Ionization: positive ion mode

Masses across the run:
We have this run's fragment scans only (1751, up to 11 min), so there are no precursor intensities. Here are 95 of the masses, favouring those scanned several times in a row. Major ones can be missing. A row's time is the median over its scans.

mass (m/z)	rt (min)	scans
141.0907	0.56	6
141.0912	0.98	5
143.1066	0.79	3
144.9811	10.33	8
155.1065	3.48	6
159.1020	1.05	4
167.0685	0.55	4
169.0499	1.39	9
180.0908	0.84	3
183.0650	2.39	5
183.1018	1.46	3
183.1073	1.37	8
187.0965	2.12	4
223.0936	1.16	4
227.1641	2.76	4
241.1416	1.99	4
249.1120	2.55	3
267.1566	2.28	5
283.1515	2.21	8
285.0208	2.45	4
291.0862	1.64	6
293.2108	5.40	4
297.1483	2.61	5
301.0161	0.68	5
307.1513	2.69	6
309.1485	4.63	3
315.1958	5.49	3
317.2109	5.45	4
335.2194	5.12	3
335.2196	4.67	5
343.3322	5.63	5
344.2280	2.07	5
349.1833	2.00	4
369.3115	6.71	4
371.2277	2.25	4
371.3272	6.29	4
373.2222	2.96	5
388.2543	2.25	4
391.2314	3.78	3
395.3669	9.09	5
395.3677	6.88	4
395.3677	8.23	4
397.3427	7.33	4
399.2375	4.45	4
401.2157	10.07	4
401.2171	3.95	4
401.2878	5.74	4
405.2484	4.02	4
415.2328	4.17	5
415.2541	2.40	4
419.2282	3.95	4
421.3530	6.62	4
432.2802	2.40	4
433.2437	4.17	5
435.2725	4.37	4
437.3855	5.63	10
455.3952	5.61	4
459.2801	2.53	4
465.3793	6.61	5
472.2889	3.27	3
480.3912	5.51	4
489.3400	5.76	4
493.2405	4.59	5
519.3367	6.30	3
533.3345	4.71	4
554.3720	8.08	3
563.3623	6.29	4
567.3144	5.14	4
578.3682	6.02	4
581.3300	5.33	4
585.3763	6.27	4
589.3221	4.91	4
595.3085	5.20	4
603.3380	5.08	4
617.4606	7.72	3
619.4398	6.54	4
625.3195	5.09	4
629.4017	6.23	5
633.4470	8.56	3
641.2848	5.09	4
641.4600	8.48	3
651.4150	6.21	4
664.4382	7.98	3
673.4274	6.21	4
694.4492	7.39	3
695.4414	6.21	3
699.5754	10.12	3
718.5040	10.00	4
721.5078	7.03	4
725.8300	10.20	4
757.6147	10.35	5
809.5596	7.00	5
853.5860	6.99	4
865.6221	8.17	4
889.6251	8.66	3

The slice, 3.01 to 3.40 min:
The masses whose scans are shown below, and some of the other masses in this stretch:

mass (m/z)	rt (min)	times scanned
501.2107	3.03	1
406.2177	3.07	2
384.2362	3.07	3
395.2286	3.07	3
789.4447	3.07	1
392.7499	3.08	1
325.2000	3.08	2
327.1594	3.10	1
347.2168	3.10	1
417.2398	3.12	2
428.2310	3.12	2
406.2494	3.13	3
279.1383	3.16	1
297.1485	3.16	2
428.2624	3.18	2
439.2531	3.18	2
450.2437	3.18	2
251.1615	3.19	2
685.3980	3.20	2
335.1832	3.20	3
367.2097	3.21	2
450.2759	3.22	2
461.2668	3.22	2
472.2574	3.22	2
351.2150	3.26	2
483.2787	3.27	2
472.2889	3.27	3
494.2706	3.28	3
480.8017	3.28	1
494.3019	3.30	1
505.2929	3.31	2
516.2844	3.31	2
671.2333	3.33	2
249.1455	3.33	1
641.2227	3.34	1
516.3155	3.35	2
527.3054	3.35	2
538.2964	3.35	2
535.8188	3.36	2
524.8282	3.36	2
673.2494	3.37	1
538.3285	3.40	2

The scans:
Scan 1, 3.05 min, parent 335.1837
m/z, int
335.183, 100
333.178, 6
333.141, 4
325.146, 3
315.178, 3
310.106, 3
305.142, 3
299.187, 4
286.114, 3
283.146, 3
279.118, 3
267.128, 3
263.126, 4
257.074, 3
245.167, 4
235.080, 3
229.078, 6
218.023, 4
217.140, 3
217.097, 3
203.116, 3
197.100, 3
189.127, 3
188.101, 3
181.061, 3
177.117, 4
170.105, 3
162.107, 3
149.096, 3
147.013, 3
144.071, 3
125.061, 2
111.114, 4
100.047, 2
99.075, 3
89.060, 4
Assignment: Best ion formula, uncertain: C19H27O5+. A better scan would help confirm this.

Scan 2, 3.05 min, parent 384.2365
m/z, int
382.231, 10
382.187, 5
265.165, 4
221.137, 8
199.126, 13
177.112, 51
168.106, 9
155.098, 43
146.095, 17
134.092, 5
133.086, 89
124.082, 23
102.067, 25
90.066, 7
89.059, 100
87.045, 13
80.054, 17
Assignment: Best ion formula, uncertain: C20H34NO6+. A better scan would help confirm this. Estimated probability 0.87.
Peak formulas, by exact mass: 87.045 C4H7O2+ | 89.059 C4H9O2+ | 133.086 C6H13O3+ | 177.112 C8H17O4+

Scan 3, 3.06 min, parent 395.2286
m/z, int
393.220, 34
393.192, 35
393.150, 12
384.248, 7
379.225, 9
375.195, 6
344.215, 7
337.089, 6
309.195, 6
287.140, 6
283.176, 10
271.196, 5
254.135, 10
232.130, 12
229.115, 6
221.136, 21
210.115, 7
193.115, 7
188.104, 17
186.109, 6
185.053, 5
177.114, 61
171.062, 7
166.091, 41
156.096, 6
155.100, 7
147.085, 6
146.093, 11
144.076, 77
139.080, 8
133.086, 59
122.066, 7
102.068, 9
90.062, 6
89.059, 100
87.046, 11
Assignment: By mass alone: 144.076 C5H10N3O2+, 133.086 C6H13O3+, 89.059 C4H9O2+. Commonly read as 133.086 (polyethylene glycol unit), 89.059 (polyethylene glycol unit), though other structures fit.

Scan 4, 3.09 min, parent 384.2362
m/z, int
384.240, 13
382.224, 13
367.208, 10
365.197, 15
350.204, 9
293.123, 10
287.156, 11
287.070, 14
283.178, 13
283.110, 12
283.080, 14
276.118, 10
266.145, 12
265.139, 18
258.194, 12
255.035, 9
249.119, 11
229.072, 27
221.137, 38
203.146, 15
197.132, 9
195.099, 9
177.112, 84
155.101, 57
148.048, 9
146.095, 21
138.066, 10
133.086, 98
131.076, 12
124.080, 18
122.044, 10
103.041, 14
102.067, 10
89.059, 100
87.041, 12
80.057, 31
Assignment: Best ion formula, uncertain: C20H34NO6+. A better scan would help confirm this. Estimated probability 0.85.
Peak formulas, by exact mass: 89.059 C4H9O2+ | 103.041 C7H5N+• | 122.044 C3H8NO4+ | 133.086 C6H13O3+ | 146.095 C10H12N+ | 177.112 C8H17O4+ | 197.132 C15H17+ | 221.137 C10H21O5+ | 283.178 C15H25NO4+• | 384.240 C20H34NO6+ (precursor)

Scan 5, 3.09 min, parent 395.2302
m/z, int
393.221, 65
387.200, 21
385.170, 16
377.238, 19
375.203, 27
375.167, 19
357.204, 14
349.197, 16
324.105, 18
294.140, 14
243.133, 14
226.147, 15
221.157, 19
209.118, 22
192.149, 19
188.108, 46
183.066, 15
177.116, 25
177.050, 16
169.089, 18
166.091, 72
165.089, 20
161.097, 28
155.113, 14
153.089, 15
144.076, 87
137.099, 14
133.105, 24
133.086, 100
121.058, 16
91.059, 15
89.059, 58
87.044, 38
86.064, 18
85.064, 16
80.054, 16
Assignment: Neutral losses: C8H13NO5 to 192.149. By mass alone: 144.076 C5H10N3O2+, 133.086 C6H13O3+, 89.059 C4H9O2+, 87.044 C4H7O2+. Commonly read as 133.086 (polyethylene glycol unit), 89.059 (polyethylene glycol unit), though other structures fit.

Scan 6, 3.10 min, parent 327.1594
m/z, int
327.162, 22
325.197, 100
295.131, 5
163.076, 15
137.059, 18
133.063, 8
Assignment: Best ion formula, uncertain: C20H23O4+. Some main peaks are unassigned, so the spectrum may be mixed.

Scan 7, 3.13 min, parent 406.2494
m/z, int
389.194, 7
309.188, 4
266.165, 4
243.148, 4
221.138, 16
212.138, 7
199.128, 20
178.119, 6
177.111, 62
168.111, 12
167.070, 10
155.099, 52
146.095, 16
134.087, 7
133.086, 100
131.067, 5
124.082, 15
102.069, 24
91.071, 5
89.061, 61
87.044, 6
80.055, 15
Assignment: By mass alone: 133.086 C6H13O3+, 87.044 C4H7O2+. Commonly read as 133.086 (polyethylene glycol unit), though other structures fit.

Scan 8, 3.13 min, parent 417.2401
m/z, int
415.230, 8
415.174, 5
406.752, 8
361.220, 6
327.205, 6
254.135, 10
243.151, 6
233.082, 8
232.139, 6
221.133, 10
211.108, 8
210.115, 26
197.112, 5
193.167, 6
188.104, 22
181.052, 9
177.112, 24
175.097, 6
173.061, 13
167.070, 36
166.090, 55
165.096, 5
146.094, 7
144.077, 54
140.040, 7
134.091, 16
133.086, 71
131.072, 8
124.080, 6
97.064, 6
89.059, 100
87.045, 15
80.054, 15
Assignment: By mass alone: 167.070 C9H11O3+, 133.086 C6H13O3+, 89.059 C4H9O2+. Commonly read as 133.086 (polyethylene glycol unit), 89.059 (polyethylene glycol unit), though other structures fit.

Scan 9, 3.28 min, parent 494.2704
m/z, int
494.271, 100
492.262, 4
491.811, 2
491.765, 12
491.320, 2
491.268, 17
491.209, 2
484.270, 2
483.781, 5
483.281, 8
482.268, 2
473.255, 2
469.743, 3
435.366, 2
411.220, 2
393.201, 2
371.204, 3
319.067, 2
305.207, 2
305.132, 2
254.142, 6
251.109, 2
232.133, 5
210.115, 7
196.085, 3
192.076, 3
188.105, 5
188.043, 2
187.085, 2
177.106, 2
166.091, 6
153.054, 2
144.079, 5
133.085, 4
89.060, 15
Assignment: Best ion formula, uncertain: C24H41NNaO8+. Another ion of the same compound would help confirm this.

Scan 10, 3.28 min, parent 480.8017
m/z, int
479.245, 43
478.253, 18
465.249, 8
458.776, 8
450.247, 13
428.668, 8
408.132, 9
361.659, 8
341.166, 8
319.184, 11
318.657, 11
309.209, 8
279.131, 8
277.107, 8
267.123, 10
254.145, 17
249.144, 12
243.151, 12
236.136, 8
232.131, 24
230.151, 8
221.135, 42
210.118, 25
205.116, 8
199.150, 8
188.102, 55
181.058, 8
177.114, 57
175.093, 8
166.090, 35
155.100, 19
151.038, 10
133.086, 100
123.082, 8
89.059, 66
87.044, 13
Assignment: By mass alone: 133.086 C6H13O3+, 89.059 C4H9O2+, 87.044 C4H7O2+. Commonly read as 133.086 (polyethylene glycol unit), 89.059 (polyethylene glycol unit), though other structures fit.

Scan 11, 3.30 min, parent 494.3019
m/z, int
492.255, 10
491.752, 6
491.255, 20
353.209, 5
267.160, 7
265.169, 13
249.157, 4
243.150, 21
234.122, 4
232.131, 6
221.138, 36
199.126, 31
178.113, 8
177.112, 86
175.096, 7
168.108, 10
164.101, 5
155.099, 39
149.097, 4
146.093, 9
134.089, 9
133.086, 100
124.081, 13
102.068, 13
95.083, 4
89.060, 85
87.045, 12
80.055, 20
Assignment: By mass alone: 133.086 C6H13O3+, 89.060 C4H9O2+. Commonly read as 133.086 (polyethylene glycol unit), 89.060 (polyethylene glycol unit), though other structures fit.

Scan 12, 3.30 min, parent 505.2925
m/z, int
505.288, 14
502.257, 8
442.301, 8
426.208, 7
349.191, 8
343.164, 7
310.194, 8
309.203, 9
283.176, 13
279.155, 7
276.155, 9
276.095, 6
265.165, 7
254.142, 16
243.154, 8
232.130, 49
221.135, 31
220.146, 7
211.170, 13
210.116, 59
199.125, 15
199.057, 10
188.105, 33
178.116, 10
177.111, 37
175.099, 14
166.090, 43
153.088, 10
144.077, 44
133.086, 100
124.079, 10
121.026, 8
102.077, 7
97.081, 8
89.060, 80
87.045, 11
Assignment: By mass alone: 133.086 C6H13O3+, 89.060 C4H9O2+. Commonly read as 133.086 (polyethylene glycol unit), 89.060 (polyethylene glycol unit), though other structures fit.

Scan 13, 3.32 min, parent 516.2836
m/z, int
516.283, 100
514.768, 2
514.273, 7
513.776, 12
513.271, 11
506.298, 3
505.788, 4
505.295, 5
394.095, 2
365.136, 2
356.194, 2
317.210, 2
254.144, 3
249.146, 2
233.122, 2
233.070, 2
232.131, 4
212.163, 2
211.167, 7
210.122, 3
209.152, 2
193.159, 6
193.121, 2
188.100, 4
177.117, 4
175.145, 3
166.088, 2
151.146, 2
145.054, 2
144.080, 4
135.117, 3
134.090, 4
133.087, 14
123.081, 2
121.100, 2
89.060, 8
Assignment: Best ion formula, uncertain: C22H46NO10S+. A better scan would help confirm this.

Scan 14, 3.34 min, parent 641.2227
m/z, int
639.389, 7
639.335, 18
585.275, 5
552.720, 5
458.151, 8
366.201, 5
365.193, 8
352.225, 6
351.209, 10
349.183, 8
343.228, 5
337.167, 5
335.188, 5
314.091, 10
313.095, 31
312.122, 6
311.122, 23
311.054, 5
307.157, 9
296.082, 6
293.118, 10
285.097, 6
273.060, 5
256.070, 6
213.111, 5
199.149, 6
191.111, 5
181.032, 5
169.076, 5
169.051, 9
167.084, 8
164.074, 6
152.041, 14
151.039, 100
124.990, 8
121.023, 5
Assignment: Ion C33H37O13+, likely [M+H]+ of C33H36O13; structure open. A better scan would help confirm this. Estimated probability 0.82.
Peak formulas, by exact mass: 151.039 C8H7O3+ | 273.060 C11H13O8+ | 285.097 C13H17O7+ | 311.054 C17H11O6+ | 351.209 C27H27+

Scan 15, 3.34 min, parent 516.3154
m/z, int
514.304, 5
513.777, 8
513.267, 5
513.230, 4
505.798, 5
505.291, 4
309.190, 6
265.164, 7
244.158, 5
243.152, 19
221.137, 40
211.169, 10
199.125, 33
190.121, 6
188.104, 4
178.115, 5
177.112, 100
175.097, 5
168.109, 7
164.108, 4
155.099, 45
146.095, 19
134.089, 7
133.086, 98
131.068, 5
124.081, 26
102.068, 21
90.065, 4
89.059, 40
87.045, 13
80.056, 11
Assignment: Best ion formula, uncertain: C26H46NO9+. A better scan would help confirm this. Estimated probability 0.78.
Peak formulas, by exact mass: 87.045 C4H7O2+ | 89.059 C4H9O2+ | 133.086 C6H13O3+ | 175.097 C8H15O4+ | 177.112 C8H17O4+ | 211.169 C13H23O2+ | 221.137 C10H21O5+ | 265.164 C12H25O6+ | 309.190 C14H29O7+

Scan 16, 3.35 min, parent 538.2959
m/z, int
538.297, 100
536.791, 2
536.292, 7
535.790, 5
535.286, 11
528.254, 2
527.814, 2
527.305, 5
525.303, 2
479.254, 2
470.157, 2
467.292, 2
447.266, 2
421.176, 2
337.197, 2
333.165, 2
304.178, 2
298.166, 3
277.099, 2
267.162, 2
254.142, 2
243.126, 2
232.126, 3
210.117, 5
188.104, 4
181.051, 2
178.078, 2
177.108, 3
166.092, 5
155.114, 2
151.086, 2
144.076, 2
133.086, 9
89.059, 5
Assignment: Best ion formula, uncertain: C26H45NNaO9+. Another ion of the same compound would help confirm this.

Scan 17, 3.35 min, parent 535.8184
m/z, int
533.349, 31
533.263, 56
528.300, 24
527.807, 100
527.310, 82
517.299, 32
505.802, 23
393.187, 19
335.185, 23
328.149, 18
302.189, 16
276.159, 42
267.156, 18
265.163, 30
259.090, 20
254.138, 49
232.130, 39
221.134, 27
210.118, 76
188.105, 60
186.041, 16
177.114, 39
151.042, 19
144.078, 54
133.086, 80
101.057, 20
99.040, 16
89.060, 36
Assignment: By mass alone: 133.086 C6H13O3+, 89.060 C4H9O2+. Commonly read as 133.086 (polyethylene glycol unit), 89.060 (polyethylene glycol unit), though other structures fit.

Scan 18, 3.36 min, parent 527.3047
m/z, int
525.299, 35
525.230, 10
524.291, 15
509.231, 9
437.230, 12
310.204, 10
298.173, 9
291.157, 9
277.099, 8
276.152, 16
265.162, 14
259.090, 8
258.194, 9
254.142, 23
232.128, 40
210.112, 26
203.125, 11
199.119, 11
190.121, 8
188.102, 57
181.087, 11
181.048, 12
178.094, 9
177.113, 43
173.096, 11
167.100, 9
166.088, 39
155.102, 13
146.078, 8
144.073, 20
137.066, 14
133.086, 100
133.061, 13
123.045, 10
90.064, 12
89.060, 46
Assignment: Best ion formula, uncertain: C24H47O12+. A better scan would help confirm this. Some main peaks are unassigned, so the spectrum may be mixed.

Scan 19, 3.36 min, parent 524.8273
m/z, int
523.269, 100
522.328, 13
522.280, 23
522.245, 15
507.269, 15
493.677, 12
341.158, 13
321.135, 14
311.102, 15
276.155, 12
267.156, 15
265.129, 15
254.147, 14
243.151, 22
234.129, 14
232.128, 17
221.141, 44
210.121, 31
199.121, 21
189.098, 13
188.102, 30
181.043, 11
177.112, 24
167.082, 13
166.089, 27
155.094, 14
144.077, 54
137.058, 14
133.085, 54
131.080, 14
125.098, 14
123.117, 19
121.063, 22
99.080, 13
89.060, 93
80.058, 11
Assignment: By mass alone: 123.117 C9H15+, 99.080 C6H11O+, 89.060 C4H9O2+. Commonly read as 89.060 (polyethylene glycol unit), though other structures fit.

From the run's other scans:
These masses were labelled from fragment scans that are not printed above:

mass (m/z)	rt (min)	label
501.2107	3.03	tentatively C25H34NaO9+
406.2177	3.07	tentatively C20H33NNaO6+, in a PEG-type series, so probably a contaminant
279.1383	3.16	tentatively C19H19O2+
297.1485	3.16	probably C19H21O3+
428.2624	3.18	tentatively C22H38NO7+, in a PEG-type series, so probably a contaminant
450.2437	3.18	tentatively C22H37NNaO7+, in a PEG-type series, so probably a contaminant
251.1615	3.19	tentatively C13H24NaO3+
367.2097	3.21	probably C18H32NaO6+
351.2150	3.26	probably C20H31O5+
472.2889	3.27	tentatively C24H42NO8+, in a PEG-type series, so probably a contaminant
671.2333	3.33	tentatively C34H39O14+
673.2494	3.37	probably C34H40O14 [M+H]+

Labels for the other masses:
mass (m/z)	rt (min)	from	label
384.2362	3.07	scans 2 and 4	tentatively C20H34NO6+, in a PEG-type series, so probably a contaminant
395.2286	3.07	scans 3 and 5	not assigned
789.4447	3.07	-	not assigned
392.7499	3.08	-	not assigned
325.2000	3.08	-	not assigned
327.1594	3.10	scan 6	tentatively C20H23O4+ (the spectrum may be mixed)
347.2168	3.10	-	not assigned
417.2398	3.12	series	probably an ethoxylated polymer, in a series with steps of C2H4O
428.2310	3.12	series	probably an ethoxylated polymer, in a series with steps of C2H4O
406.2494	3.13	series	probably an ethoxylated polymer, in a series with steps of C2H4O
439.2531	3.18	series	probably an ethoxylated polymer, in a series with steps of C2H4O
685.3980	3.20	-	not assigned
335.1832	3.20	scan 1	tentatively C19H27O5+
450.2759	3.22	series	probably an ethoxylated polymer, in a series with steps of C2H4O
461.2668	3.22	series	probably an ethoxylated polymer, in a series with steps of C2H4O
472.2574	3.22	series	probably an ethoxylated polymer, in a series with steps of C2H4O
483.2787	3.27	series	probably an ethoxylated polymer, in a series with steps of C2H4O
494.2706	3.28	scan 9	tentatively C24H41NNaO8+, in a PEG-type series, so probably a contaminant
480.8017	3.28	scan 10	not assigned
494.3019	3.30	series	probably an ethoxylated polymer, in a series with steps of C2H4O
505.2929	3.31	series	probably an ethoxylated polymer, in a series with steps of C2H4O
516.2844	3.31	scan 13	tentatively C22H46NO10S+, in a PEG-type series, so probably a contaminant
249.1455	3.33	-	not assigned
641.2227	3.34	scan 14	probably C33H36O13 [M+H]+
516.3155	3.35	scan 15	tentatively C26H46NO9+, in a PEG-type series, so probably a contaminant
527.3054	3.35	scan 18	tentatively C24H47O12+ (the spectrum may be mixed), in a PEG-type series, so probably a contaminant
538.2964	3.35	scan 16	tentatively C26H45NNaO9+, in a PEG-type series, so probably a contaminant
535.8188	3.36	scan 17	not assigned
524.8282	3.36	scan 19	not assigned
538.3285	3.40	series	probably an ethoxylated polymer, in a series with steps of C2H4O